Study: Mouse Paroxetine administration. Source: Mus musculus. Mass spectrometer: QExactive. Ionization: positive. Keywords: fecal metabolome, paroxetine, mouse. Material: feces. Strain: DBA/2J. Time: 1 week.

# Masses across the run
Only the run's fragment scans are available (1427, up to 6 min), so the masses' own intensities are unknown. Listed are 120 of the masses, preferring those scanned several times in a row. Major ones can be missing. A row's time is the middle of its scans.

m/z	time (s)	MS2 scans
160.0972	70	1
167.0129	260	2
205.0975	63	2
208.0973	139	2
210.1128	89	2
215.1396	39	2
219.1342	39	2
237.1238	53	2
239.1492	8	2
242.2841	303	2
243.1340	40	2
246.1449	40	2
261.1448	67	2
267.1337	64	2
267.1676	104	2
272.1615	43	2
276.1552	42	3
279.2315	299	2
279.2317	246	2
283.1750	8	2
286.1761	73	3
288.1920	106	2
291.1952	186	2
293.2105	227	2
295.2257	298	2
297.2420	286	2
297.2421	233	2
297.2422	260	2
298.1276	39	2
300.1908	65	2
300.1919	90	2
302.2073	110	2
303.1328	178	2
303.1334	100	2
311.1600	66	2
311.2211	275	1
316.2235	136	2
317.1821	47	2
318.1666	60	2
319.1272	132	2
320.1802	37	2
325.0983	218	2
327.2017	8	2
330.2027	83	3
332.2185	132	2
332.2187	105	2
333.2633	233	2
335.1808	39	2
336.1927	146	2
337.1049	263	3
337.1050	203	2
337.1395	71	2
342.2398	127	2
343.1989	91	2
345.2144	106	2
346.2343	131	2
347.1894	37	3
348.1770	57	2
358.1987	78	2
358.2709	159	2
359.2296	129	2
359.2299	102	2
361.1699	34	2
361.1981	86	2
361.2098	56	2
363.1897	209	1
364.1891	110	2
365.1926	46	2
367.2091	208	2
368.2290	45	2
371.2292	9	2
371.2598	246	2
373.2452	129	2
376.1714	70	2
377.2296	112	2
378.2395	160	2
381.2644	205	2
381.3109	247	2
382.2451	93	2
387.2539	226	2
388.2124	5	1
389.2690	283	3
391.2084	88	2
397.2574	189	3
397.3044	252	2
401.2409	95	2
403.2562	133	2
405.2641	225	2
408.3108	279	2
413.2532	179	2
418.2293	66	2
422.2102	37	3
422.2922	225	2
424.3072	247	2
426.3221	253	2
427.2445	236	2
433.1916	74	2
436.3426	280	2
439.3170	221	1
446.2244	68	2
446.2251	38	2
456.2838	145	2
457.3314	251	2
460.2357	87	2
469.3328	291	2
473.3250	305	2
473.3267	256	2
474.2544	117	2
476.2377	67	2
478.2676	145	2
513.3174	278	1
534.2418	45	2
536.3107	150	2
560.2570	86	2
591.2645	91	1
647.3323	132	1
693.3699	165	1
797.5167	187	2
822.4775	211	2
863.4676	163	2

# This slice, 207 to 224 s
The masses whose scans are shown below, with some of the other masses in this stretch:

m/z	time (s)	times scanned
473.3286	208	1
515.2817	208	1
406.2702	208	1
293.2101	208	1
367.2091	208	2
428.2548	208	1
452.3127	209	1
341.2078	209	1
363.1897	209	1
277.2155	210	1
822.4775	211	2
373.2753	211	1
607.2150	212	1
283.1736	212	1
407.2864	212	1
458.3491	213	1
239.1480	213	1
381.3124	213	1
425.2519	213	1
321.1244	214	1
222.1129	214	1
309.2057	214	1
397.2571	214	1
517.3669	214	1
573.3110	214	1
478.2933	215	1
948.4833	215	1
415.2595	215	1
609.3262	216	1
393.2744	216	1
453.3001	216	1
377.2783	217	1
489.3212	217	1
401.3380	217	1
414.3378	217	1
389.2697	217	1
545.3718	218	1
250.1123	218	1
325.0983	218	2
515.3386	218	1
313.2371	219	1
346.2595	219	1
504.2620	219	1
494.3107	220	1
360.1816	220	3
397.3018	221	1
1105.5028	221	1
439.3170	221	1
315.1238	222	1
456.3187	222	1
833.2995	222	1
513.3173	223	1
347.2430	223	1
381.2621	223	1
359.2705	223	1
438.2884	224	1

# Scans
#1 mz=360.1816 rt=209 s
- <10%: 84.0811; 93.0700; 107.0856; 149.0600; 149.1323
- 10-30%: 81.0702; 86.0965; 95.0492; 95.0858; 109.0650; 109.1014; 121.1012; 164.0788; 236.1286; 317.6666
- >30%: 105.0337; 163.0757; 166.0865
Ion formula C20H26NO5+; adduct and structure open. This scan alone may not settle the call. Confidence 0.95.
Peak formulas, by exact mass:
81.0702 C6H9+
93.0700 C7H9+
95.0492 C6H7O+
95.0858 C7H11+
105.0337 C7H5O+
107.0856 C8H11+
109.0650 C7H9O+
109.1014 C8H13+
121.1012 C9H13+
149.0600 C9H9O2+
149.1323 C11H17+
163.0757 C10H11O2+
166.0865 C9H12NO2+
236.1286 C13H18NO3+

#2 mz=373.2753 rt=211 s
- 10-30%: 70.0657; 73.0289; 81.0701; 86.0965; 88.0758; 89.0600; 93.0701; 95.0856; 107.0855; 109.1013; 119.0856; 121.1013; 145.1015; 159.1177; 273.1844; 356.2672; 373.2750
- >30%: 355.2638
Mass differences fit H2O to 355.2638. Fragments with one fitting formula: 159.1177 C12H15+, 145.1015 C11H13+, 121.1013 C9H13+, 119.0856 C9H11+, 109.1013 C8H13+, 107.0855 C8H11+, 95.0856 C7H11+, 93.0701 C7H9+, 89.0600 C4H9O2+, 88.0758 C4H10NO+, 86.0965 C5H12N+, 81.0701 C6H9+, 73.0289 C3H5O2+, 70.0657 C4H8N+.

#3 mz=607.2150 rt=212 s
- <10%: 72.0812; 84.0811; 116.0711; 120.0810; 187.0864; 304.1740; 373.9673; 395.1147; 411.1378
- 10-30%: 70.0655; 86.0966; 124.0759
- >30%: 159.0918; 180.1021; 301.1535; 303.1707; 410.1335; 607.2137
Fragments with one fitting formula: 159.0918 C10H11N2+, 116.0711 C5H10NO2+, 86.0966 C5H12N+, 84.0811 C5H10N+, 72.0812 C4H10N+, 70.0655 C4H8N+. Candidate ion formulas, none certain: C28H35N2O13+ 0.13.

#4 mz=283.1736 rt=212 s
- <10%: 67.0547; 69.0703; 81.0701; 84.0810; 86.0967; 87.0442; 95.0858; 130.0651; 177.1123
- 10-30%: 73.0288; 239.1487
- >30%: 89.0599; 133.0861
[M+H]+ of C12H26O7; probably Hexaethylene glycol, OCCOCCOCCOCCOCCOCCO or a near isomer. Confidence 0.84.
Peak formulas, by exact mass:
69.0703 C5H9+
73.0288 C3H5O2+
81.0701 C6H9+
87.0442 C4H7O2+
89.0599 C4H9O2+
95.0858 C7H11+
133.0861 C6H13O3+
177.1123 C8H17O4+
239.1487 C10H23O6+ loss of C2H4O
Candidates for C12H26O7 [M+H]+, with the chance of each:
0.43 Hexaethylene glycol, OCCOCCOCCOCCOCCOCCO
0.57 other

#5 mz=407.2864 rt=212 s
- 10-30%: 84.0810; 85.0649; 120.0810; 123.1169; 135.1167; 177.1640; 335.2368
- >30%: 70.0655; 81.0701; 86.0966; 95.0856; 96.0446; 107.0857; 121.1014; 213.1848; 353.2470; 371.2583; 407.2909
Fragments with one fitting formula: 135.1167 C10H15+, 123.1169 C9H15+, 121.1014 C9H13+, 107.0857 C8H11+, 95.0856 C7H11+, 86.0966 C5H12N+, 84.0810 C5H10N+, 81.0701 C6H9+, 70.0655 C4H8N+.

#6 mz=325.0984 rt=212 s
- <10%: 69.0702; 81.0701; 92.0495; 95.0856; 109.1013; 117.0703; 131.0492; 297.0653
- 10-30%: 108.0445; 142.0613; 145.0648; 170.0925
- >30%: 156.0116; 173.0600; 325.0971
Likely formula C13H16N4O4S ([M+H]+, ion C13H17N4O4S+). Confidence 0.75. Class: Benzene and substituted derivatives.
Peak formulas, by exact mass:
92.0495 C6H6N+
108.0445 C6H6NO+
117.0703 C9H9+
142.0613 C5H8N3O2+
145.0648 C10H9O+
156.0116 C6H6NO2S+
170.0925 C7H12N3O2+
173.0600 C11H9O2+
297.0653 C11H13N4O4S+ loss of C2H4
325.0971 C13H17N4O4S+ precursor

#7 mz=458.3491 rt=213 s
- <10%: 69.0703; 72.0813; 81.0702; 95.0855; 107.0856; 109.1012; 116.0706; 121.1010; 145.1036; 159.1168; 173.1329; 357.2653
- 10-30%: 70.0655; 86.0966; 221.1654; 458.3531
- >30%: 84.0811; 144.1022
Ion formula probably C25H48NO6+. The call may need more than this one scan. Confidence 0.58.
Peak formulas, by exact mass:
70.0655 C4H8N+
72.0813 C4H10N+
81.0702 C6H9+
84.0811 C5H10N+
86.0966 C5H12N+
95.0855 C7H11+
107.0856 C8H11+
109.1012 C8H13+
144.1022 C7H14NO2+
159.1168 C12H15+
458.3531 C25H48NO6+ precursor
Candidates for C25H47NO6 [M+H]+, with the chance of each:
0.25 CCCCCCCCCCCCCCCC(=O)OCC(C)(C)C(O)C(=O)NCCC(=O)O
0.75 other

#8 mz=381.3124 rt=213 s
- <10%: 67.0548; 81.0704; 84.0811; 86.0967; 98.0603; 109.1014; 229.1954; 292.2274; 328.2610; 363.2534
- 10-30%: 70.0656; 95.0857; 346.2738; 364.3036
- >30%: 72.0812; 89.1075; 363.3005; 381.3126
Likely formula C22H40N2O3 ([M+H]+, ion C22H41N2O3+). Confidence 0.81.
Peak formulas, by exact mass:
67.0548 C5H7+
70.0656 C4H8N+
72.0812 C4H10N+
81.0704 C6H9+
84.0811 C5H10N+
86.0967 C5H12N+
89.1075 C4H13N2+
95.0857 C7H11+
98.0603 C5H8NO+
109.1014 C8H13+
292.2274 C18H30NO2+ loss of C4H11NO
346.2738 C22H36NO2+ loss of H2O + NH3
363.3005 C22H39N2O2+ loss of H2O
381.3126 C22H41N2O3+ precursor
Candidates for C22H40N2O3 [M+H]+, with the chance of each:
0.11 CCCCCC(O)C=CC1CCC(=O)C1CCCCC(=O)NCCCCN (in silico)
0.89 other

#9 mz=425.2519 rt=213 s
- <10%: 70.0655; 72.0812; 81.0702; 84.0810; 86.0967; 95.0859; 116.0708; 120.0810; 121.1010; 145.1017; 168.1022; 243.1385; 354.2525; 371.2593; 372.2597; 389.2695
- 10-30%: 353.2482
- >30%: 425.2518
Fragments with one fitting formula: 145.1017 C11H13+, 121.1010 C9H13+, 116.0708 C5H10NO2+, 95.0859 C7H11+, 86.0967 C5H12N+, 84.0810 C5H10N+, 81.0702 C6H9+, 72.0812 C4H10N+, 70.0655 C4H8N+.

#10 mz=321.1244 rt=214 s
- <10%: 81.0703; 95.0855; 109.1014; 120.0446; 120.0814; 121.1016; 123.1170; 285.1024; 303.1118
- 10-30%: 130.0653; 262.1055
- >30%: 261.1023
Likely formula C19H16N2O3 ([M+H]+, ion C19H17N2O3+). Confidence 0.86.
Peak formulas, by exact mass:
81.0703 C6H9+
95.0855 C7H11+
120.0446 C7H6NO+
130.0653 C9H8N+
261.1023 C17H13N2O+ loss of C2H4O2
285.1024 C19H13N2O+ loss of 2 H2O
Candidates for C19H16N2O3 [M+H]+, with the chance of each:
0.28 CC(=O)CC1(O)c2cc(C)ccc2-n2c1nc1ccccc1c2=O
0.72 other

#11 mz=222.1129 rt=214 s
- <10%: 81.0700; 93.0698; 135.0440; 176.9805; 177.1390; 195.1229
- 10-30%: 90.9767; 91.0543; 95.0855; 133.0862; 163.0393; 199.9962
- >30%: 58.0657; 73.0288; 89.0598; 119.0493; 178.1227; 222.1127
Ion formula probably C12H16NO3+. Confidence 0.61.
Peak formulas, by exact mass:
58.0657 C3H8N+
73.0288 C3H5O2+
81.0700 C6H9+
91.0543 C7H7+
93.0698 C7H9+
95.0855 C7H11+
119.0493 C8H7O+
135.0440 C8H7O2+ loss of C4H9NO
163.0393 C9H7O3+ loss of C3H9N
178.1227 C11H16NO+ loss of CO2
222.1127 C12H16NO3+ precursor

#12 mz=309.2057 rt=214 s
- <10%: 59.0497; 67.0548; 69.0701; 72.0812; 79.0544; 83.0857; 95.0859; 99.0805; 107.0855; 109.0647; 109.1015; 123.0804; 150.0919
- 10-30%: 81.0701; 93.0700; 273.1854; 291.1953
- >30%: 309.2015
Mass differences fit H2O to 291.1953, 2 H2O to 273.1854. Fragments with one fitting formula: 109.1015 C8H13+, 107.0855 C8H11+, 95.0859 C7H11+, 93.0700 C7H9+, 83.0857 C6H11+, 81.0701 C6H9+, 79.0544 C6H7+, 72.0812 C4H10N+, 69.0701 C5H9+, 67.0548 C5H7+, 59.0497 C3H7O+.

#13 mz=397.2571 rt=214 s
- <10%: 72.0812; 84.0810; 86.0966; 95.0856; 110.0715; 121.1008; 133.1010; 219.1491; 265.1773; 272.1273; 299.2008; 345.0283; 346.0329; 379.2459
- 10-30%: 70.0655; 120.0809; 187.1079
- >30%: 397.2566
Mass differences fit H2O to 379.2459. Fragments with one fitting formula: 133.1010 C10H13+, 121.1008 C9H13+, 95.0856 C7H11+, 86.0966 C5H12N+, 84.0810 C5H10N+, 72.0812 C4H10N+, 70.0655 C4H8N+.

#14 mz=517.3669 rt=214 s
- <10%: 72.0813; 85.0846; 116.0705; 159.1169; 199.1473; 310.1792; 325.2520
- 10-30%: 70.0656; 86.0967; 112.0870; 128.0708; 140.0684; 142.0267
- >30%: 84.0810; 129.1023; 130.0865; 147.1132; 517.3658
Ion formula probably C30H49N2O5+. Confidence 0.68.
Peak formulas, by exact mass:
70.0656 C4H8N+
72.0813 C4H10N+
84.0810 C5H10N+
86.0967 C5H12N+
116.0705 C5H10NO2+
128.0708 C6H10NO2+
129.1023 C6H13N2O+
130.0865 C6H12NO2+
142.0267 C6H6O4+•
147.1132 C6H15N2O2+
159.1169 C12H15+
199.1473 C15H19+
310.1792 C17H26O5+•
325.2520 C23H33O+
517.3658 C30H49N2O5+ precursor
Candidates for C30H48N2O5 [M+H]+, with the chance of each:
0.10 CC(CCC(=O)NC(CCCCN)C(=O)O)C1CCC2C3CCC4CC(=O)CCC4(C)C3CC(=O)C12C (in silico)
0.04 CC(CCC(=O)NC(CCCCN)C(=O)O)C1CCC2C3C(=O)CC4CCCCC4(C)C3CC(=O)C12C (in silico)
0.86 other

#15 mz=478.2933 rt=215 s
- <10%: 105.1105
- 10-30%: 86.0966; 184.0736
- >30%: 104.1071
Likely formula C23H44NO7P ([M+H]+, ion C23H45NO7P+). Confidence 0.85. Class: Glycerophospholipids.
Peak formulas, by exact mass:
86.0966 C5H12N+
104.1071 C5H14NO+
184.0736 C5H15NO4P+

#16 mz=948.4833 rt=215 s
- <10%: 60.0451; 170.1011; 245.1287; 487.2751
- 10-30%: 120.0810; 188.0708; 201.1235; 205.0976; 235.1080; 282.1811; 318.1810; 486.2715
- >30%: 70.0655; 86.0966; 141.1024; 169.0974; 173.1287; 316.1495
Ion formula probably C47H66N9O12+. Confidence 0.87.
Peak formulas, by exact mass:
60.0451 C2H6NO+
70.0655 C4H8N+
86.0966 C5H12N+
141.1024 C7H13N2O+
169.0974 C8H13N2O2+
173.1287 C8H17N2O2+
188.0708 C11H10NO2+
201.1235 C9H17N2O3+
205.0976 C11H13N2O2+
235.1080 C12H15N2O3+
245.1287 C14H17N2O2+
282.1811 C14H24N3O3+

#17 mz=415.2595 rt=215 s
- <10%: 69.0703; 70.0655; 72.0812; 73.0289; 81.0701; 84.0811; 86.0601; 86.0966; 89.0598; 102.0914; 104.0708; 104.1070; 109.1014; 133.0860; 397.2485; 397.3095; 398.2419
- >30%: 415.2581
Ion formula probably C22H36N2NaO4+. This ion alone may not settle the call. Confidence 0.85.
Peak formulas, by exact mass:
69.0703 C5H9+
70.0655 C4H8N+
72.0812 C4H10N+
73.0289 C3H5O2+
81.0701 C6H9+
84.0811 C5H10N+
86.0601 C4H8NO+
86.0966 C5H12N+
102.0914 C5H12NO+
104.0708 C4H10NO2+
104.1070 C5H14NO+
109.1014 C8H13+
397.2485 C22H34N2NaO3+ loss of H2O
415.2581 C22H36N2NaO4+ precursor

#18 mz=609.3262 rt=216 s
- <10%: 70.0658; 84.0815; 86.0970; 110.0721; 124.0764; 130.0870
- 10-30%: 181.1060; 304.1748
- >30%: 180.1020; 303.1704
Ion formula probably C33H45N4O7+. Confidence 0.87.
Peak formulas, by exact mass:
70.0658 C4H8N+
84.0815 C5H10N+
86.0970 C5H12N+
124.0764 C7H10NO+
130.0870 C6H12NO2+
180.1020 C10H14NO2+
303.1704 C17H23N2O3+

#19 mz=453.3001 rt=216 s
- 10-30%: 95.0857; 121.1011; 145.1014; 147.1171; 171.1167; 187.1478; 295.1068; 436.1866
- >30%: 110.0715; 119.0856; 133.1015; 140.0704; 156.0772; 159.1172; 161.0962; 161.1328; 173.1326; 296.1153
Fragments with one fitting formula: 173.1326 C13H17+, 171.1167 C13H15+, 161.1328 C12H17+, 159.1172 C12H15+, 147.1171 C11H15+, 145.1014 C11H13+, 133.1015 C10H13+, 121.1011 C9H13+, 119.0856 C9H11+, 95.0857 C7H11+.

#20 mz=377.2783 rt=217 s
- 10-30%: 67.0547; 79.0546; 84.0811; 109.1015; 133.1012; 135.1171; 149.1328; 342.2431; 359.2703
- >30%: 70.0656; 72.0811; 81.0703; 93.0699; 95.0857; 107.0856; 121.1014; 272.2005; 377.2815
Ion formula probably C22H37N2O3+. Confidence 0.72.
Peak formulas, by exact mass:
67.0547 C5H7+
70.0656 C4H8N+
72.0811 C4H10N+
79.0546 C6H7+
81.0703 C6H9+
84.0811 C5H10N+
93.0699 C7H9+
95.0857 C7H11+
107.0856 C8H11+
109.1015 C8H13+
121.1014 C9H13+
133.1012 C10H13+
135.1171 C10H15+
149.1328 C11H17+
272.2005 C18H26NO+
342.2431 C22H32NO2+ loss of H2O + NH3
359.2703 C22H35N2O2+ loss of H2O
377.2815 C22H37N2O3+ precursor

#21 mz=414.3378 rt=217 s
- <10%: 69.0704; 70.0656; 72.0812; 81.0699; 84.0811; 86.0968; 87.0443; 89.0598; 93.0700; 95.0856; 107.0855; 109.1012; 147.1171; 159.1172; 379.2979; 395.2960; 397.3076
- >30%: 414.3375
Ion formula probably C27H44NO2+. Confidence 0.84.
Peak formulas, by exact mass:
69.0704 C5H9+
70.0656 C4H8N+
72.0812 C4H10N+
81.0699 C6H9+
84.0811 C5H10N+
86.0968 C5H12N+
87.0443 C4H7O2+
93.0700 C7H9+
95.0856 C7H11+
107.0855 C8H11+
109.1012 C8H13+
147.1171 C11H15+
159.1172 C12H15+
379.2979 C27H39O+ loss of H2O + NH3
414.3375 C27H44NO2+ precursor
Candidates for C27H43NO2 [M+H]+, with the chance of each:
0.17 Solasodine, CC1CCC2(NC1)OC1CC3C4CC=C5CC(O)CCC5(C)C4CCC3(C)C1C2C
0.83 other

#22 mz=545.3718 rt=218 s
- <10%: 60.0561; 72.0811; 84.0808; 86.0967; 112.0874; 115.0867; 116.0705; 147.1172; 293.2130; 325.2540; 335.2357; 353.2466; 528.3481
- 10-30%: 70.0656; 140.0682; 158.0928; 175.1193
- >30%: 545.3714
Fragments with one fitting formula: 147.1172 C11H15+, 116.0705 C5H10NO2+, 115.0867 C5H11N2O+, 86.0967 C5H12N+, 84.0808 C5H10N+, 72.0811 C4H10N+, 70.0656 C4H8N+.

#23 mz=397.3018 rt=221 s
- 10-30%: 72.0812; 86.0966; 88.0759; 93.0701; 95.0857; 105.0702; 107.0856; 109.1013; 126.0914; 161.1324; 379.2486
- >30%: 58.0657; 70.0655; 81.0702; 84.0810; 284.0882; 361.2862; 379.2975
Fragments with one fitting formula: 161.1324 C12H17+, 109.1013 C8H13+, 107.0856 C8H11+, 105.0702 C8H9+, 95.0857 C7H11+, 93.0701 C7H9+, 88.0759 C4H10NO+, 86.0966 C5H12N+, 84.0810 C5H10N+, 81.0702 C6H9+, 72.0812 C4H10N+, 70.0655 C4H8N+, 58.0657 C3H8N+.

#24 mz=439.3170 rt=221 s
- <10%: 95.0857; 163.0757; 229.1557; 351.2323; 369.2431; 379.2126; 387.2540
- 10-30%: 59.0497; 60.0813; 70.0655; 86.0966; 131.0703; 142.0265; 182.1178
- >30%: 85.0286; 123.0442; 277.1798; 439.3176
Ion formula probably C24H43N2O5+. This ion alone may not settle the call. Confidence 0.77.
Peak formulas, by exact mass:
59.0497 C3H7O+
60.0813 C3H10N+
70.0655 C4H8N+
85.0286 C4H5O2+
86.0966 C5H12N+
95.0857 C7H11+
123.0442 C7H7O2+
131.0703 C6H11O3+
142.0265 C6H6O4+•
163.0757 C10H11O2+
182.1178 C10H16NO2+
229.1557 C11H21N2O3+
277.1798 C17H25O3+
439.3176 C24H43N2O5+ precursor

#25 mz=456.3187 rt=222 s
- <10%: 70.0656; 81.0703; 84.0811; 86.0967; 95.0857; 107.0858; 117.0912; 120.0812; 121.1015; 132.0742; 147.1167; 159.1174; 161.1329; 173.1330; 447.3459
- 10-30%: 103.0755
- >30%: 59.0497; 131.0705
Likely formula C21H42O9 ([M+NH4]+, ion C21H46NO9+). This scan alone may not settle the call. Confidence 0.78.
Peak formulas, by exact mass:
59.0497 C3H7O+
81.0703 C6H9+
95.0857 C7H11+
103.0755 C5H11O2+
107.0858 C8H11+
117.0912 C6H13O2+
121.1015 C9H13+
131.0705 C6H11O3+
147.1167 C11H15+
159.1174 C12H15+
161.1329 C12H17+
173.1330 C13H17+

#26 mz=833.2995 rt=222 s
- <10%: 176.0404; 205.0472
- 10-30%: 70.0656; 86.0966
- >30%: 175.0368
Fragments with one fitting formula: 86.0966 C5H12N+, 70.0656 C4H8N+.

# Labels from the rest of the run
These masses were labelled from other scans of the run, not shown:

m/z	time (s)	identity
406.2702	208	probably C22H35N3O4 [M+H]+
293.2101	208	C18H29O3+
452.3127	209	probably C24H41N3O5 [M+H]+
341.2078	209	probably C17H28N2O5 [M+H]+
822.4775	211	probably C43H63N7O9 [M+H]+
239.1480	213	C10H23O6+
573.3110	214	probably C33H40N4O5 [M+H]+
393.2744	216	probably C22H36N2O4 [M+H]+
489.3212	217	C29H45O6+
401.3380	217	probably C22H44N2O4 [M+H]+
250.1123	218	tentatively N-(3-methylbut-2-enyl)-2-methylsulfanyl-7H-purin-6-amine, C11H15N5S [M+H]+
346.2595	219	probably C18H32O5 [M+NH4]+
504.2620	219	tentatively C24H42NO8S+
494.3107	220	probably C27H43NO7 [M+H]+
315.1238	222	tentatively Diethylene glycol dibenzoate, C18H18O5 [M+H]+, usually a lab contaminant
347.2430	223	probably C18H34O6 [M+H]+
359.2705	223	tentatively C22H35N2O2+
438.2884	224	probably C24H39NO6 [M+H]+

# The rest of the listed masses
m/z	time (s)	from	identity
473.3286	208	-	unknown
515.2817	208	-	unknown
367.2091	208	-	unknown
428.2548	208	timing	probably [M+Na]+ of the molecule that gives 406.2702 (C22H35N3O4)
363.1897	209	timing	probably [M+Na]+ of the molecule that gives 341.2078 (C17H28N2O5)
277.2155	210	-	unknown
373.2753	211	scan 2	unknown
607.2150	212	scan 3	unknown
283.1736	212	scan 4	likely Hexaethylene glycol or an isomer, C12H26O7 [M+H]+, usually a lab contaminant
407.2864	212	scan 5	unknown
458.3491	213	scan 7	tentatively C25H48NO6+
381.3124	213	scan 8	probably C22H40N2O3 [M+H]+
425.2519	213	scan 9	unknown
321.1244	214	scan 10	probably C19H16N2O3 [M+H]+
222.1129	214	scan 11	tentatively C12H16NO3+
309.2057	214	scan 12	unknown
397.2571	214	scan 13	unknown
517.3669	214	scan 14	tentatively C30H49N2O5+
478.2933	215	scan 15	probably C23H44NO7P [M+H]+
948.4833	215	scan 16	tentatively C47H66N9O12+
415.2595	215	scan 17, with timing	probably [M+Na]+ of the molecule that gives 393.2744 (C22H36N2O4)
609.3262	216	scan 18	tentatively C33H45N4O7+
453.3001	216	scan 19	unknown
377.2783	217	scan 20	tentatively C22H37N2O3+
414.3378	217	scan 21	tentatively C27H44NO2+
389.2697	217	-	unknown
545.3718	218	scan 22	unknown
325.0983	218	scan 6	probably C13H16N4O4S [M+H]+
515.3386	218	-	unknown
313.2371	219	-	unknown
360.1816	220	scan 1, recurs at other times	probably C20H26NO5+ (perhaps background, or a peak's tail)
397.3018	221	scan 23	unknown
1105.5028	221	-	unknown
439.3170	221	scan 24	tentatively C24H43N2O5+
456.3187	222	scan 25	probably C21H42O9 [M+NH4]+
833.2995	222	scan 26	unknown
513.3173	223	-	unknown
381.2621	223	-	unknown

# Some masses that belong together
- At 208 s, 2 masses probably come from one molecule, C22H35N3O4: 406.2702 [M+H]+ and 428.2548 [M+Na]+.
- At 209 s, 2 masses probably come from one molecule, C17H28N2O5: 341.2078 [M+H]+ and 363.1897 [M+Na]+.
- At 216 s, 2 masses probably come from one molecule, C22H36N2O4: 393.2744 [M+H]+ and 415.2595 [M+Na]+.